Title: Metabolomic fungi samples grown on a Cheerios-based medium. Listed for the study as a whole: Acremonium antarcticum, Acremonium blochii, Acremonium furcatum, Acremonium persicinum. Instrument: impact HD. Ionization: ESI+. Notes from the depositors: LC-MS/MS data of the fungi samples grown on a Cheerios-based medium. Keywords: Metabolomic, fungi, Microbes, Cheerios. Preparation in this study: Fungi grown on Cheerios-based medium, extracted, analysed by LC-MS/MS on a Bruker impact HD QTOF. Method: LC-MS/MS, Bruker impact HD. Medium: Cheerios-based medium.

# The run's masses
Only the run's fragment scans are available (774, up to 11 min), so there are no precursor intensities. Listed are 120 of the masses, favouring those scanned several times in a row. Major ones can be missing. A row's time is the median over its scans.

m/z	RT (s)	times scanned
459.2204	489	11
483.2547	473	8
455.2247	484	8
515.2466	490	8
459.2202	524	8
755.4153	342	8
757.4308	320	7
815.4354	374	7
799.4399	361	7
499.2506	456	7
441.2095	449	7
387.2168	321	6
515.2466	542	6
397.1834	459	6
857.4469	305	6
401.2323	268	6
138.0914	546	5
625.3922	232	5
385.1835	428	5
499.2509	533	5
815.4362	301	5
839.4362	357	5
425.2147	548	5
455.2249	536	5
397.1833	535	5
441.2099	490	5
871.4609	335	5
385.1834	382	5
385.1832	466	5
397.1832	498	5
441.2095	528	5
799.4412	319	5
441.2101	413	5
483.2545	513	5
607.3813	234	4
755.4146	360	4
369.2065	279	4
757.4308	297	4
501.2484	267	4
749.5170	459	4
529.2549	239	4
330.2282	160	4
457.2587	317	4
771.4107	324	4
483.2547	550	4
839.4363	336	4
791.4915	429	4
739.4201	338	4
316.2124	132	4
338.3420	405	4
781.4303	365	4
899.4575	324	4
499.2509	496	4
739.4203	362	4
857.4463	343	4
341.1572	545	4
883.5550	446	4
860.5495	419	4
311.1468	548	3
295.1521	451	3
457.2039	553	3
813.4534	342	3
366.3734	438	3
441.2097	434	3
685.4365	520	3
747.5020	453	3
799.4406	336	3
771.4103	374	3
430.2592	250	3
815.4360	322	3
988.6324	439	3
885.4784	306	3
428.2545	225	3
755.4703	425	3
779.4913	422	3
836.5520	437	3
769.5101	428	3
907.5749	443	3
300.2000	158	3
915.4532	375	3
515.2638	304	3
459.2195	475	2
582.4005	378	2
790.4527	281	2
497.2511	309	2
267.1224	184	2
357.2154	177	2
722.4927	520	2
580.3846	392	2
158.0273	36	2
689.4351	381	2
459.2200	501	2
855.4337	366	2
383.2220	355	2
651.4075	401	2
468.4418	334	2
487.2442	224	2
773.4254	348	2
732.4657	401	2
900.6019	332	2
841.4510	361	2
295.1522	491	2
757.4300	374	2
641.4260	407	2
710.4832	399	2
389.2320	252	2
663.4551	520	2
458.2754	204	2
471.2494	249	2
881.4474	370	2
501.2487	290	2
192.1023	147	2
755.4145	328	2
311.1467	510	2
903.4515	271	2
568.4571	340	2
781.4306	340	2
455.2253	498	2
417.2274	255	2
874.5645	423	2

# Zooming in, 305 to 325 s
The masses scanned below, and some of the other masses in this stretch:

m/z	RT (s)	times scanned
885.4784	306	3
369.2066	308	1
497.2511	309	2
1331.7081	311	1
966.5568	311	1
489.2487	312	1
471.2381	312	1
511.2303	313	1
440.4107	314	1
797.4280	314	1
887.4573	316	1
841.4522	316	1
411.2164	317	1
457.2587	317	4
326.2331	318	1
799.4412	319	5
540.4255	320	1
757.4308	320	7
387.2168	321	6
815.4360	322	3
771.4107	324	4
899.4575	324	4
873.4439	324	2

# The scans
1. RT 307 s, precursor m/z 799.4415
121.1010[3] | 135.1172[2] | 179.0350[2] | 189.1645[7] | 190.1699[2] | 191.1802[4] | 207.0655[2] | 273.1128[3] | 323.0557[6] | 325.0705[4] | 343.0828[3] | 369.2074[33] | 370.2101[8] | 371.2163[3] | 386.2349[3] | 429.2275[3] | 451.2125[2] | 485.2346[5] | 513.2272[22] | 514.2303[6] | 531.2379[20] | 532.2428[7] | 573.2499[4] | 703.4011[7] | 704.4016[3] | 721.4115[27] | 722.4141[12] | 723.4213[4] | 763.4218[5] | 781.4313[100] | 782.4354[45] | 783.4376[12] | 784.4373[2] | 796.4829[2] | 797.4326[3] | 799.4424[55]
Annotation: Composition C48H63O10+; not identified further. Confidence 0.91.

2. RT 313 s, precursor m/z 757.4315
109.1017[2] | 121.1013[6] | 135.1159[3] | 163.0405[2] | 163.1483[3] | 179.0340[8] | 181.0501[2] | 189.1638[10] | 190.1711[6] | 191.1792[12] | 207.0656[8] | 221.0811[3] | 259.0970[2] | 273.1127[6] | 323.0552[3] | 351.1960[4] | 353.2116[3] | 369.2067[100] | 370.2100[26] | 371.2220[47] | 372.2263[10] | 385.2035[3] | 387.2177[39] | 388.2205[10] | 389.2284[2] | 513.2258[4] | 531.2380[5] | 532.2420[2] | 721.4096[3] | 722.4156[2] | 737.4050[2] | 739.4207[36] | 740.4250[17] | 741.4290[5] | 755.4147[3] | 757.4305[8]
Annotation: Likely formula C46H60O9 ([M+H]+, ion C46H61O9+). Confidence 0.93.

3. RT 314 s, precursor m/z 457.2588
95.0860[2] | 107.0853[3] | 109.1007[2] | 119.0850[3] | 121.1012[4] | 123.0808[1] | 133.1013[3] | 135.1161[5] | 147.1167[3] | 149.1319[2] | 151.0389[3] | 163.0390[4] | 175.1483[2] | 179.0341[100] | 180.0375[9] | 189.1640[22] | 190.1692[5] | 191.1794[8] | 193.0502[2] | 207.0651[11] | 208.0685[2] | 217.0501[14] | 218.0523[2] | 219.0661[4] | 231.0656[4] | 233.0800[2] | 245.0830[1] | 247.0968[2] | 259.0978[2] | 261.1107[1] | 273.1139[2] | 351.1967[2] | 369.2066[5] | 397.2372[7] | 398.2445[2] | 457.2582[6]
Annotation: Ion formula probably C27H37O6+. Confidence 0.78.

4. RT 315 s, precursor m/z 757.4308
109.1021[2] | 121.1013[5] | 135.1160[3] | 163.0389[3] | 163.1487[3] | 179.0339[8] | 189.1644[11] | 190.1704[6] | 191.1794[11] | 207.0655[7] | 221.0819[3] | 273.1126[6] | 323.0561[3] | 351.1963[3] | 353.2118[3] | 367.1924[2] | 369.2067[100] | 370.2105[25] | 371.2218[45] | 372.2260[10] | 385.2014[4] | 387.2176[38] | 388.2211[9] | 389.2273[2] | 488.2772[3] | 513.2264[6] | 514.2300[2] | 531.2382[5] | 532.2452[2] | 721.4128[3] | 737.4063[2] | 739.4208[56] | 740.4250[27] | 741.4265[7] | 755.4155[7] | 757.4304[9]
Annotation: Fragments: 739.4208 C46H59O8+, 371.2218 C23H31O4+, 369.2067 C23H29O4+. Likely formula C46H60O9 ([M+H]+, ion C46H61O9+). Confidence 0.93.

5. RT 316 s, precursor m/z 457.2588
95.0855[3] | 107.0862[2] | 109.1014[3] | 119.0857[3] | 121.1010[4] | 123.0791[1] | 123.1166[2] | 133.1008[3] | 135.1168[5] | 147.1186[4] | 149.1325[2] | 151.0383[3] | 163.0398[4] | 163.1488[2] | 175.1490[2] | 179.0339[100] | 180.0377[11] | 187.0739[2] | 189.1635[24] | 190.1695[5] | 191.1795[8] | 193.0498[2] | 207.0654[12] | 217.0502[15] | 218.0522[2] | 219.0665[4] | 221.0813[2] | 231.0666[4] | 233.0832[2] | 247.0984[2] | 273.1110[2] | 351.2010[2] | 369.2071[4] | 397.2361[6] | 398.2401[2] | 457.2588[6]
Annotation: Ion formula probably C27H37O6+. Confidence 0.78.

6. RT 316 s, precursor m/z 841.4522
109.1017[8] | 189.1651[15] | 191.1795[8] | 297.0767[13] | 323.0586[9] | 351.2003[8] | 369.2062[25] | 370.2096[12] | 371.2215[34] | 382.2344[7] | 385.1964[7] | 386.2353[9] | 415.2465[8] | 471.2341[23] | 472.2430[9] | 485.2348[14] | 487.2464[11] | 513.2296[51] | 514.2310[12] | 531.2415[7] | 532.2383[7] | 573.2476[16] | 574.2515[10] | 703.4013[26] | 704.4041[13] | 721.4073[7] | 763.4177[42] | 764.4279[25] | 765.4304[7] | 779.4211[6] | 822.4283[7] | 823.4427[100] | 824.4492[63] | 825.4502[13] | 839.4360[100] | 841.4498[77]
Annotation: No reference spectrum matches. No formula scored well. Losses from the precursor: H2O to 823.4427. By mass alone: 109.1017 C8H13+.

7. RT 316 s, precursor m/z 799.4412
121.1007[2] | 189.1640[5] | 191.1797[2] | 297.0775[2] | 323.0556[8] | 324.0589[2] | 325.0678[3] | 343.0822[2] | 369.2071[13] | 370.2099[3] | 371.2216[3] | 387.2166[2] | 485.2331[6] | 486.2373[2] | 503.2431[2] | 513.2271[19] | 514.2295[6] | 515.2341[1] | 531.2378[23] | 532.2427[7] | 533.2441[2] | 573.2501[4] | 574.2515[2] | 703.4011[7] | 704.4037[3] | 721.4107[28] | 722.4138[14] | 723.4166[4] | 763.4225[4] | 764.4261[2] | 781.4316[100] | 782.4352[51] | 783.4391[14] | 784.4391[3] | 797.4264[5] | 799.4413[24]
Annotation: Composition C48H63O10+; not identified further. Confidence 0.91.

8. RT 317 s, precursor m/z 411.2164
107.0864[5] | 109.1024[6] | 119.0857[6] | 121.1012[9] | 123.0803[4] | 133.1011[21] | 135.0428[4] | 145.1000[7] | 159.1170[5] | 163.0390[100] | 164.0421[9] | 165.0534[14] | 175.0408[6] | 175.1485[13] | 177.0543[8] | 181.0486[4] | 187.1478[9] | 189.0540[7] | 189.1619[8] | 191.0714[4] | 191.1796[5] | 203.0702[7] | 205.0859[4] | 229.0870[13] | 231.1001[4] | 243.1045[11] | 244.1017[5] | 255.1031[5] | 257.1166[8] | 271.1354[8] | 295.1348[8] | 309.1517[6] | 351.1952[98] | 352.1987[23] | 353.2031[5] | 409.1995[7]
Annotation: Composition C25H31O5+; not identified further. Confidence 1.00.

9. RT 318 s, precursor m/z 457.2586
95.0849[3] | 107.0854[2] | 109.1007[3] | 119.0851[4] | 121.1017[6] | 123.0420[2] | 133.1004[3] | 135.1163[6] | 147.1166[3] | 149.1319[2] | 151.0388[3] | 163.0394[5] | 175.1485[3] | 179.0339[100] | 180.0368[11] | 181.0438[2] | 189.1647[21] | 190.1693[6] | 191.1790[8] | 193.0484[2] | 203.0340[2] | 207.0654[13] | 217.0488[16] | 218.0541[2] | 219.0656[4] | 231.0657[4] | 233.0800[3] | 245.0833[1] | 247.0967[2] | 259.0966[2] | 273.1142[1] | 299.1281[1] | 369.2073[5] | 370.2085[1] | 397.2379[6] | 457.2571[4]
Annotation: Ion formula probably C27H37O6+. Confidence 0.78.

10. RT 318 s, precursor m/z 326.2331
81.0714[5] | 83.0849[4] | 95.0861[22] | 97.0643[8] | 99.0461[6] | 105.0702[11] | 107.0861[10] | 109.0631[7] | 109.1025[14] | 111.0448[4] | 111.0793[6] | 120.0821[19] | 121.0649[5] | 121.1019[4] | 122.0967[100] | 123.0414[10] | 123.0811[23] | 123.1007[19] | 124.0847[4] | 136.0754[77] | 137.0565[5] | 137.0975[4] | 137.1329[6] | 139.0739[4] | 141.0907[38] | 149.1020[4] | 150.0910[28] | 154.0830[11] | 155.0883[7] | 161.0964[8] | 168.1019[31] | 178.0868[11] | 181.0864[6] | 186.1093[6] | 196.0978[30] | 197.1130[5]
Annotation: Likely formula C18H31NO4 ([M+H]+, ion C18H32NO4+). Confidence 0.89.

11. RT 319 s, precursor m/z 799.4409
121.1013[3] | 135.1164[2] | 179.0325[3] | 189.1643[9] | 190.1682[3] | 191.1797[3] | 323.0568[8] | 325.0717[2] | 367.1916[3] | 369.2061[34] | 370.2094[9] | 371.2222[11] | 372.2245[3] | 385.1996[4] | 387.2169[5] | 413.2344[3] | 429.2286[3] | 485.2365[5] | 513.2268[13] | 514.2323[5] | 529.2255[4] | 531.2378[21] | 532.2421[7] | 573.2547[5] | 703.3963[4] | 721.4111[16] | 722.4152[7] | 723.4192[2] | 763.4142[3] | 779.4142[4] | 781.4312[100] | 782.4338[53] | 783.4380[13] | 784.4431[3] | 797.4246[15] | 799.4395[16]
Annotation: Composition C48H63O10+; not identified further. Confidence 0.91.

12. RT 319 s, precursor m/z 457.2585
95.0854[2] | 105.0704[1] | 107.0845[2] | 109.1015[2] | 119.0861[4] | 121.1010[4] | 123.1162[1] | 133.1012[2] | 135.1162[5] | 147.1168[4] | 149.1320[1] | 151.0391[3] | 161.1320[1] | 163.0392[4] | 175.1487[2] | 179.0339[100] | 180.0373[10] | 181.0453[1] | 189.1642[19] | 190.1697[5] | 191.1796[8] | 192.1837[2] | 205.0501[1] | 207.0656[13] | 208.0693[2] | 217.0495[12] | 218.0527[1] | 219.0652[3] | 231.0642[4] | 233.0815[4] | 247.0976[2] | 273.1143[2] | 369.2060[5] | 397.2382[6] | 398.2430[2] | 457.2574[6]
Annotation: Assigned product ions: 207.0656 C11H11O4+, 189.1642 C14H21+, 179.0339 C9H7O4+. Ion formula probably C27H37O6+. Confidence 0.78.

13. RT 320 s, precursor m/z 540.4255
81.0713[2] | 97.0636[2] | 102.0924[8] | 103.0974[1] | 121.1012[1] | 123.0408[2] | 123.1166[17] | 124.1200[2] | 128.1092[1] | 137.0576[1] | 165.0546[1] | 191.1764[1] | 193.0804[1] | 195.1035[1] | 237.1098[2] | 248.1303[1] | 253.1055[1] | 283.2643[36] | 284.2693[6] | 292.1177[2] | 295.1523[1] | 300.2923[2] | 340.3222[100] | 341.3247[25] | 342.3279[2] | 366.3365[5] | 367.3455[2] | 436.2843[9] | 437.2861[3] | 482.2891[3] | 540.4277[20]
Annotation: Likely formula C31H57NO6 ([M+H]+, ion C31H58NO6+). Confidence 0.80. Class: Fatty Acyls.
Possible structures for C31H57NO6 [M+H]+ (probability): CCCCCCCCCCCCCCCC(=O)OCCN1C(C)(C)CC(OC(=O)CCC(=O)O)CC1(C)C (in silico) 23%; other 77%

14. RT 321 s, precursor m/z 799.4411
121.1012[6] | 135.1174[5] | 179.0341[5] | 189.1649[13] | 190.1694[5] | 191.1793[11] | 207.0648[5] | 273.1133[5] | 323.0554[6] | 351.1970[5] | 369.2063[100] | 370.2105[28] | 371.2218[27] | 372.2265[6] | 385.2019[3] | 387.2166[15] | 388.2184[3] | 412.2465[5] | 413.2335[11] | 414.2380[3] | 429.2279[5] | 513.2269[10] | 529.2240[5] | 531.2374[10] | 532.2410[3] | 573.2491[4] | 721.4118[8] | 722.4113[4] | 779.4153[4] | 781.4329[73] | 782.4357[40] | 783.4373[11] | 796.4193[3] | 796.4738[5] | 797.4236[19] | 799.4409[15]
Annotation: Assigned product ions: 781.4329 C48H61O9+, 369.2063 C23H29O4+. Likely formula C48H62O10 ([M+H]+, ion C48H63O10+). Confidence 0.89.

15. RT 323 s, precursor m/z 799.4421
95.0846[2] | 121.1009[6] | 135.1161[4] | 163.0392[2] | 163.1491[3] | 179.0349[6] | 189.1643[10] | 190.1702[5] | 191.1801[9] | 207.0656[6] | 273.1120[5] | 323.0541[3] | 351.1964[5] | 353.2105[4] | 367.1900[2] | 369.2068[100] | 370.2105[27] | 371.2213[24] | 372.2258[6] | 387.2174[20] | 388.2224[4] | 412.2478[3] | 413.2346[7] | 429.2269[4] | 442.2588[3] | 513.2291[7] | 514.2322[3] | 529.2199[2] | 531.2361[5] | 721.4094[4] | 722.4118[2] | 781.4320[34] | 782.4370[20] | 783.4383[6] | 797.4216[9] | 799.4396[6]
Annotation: Likely formula C48H62O10 ([M+H]+, ion C48H63O10+). Confidence 0.89.

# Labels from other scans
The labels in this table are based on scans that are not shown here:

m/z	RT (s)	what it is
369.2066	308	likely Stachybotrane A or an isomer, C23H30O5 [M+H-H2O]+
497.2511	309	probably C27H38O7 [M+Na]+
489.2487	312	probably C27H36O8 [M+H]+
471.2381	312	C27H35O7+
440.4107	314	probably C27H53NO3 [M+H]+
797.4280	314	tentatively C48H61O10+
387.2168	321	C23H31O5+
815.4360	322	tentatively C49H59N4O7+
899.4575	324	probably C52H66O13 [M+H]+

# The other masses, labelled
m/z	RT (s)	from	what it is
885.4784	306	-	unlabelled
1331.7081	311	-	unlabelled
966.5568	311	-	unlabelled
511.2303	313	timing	probably [M+Na]+ of the molecule that gives 489.2487 (C27H36O8)
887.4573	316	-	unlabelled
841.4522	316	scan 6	unlabelled
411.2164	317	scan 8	C25H31O5+
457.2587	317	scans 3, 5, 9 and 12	tentatively C27H37O6+
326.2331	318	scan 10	probably C18H31NO4 [M+H]+
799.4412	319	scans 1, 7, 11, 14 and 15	probably C48H62O10 [M+H]+
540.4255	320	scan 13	probably C31H57NO6 [M+H]+
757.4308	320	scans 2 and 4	probably C46H60O9 [M+H]+
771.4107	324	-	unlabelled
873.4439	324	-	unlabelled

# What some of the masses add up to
- At 312 s, 2 masses probably come from one molecule, C27H36O8: 489.2487 [M+H]+ and 511.2303 [M+Na]+.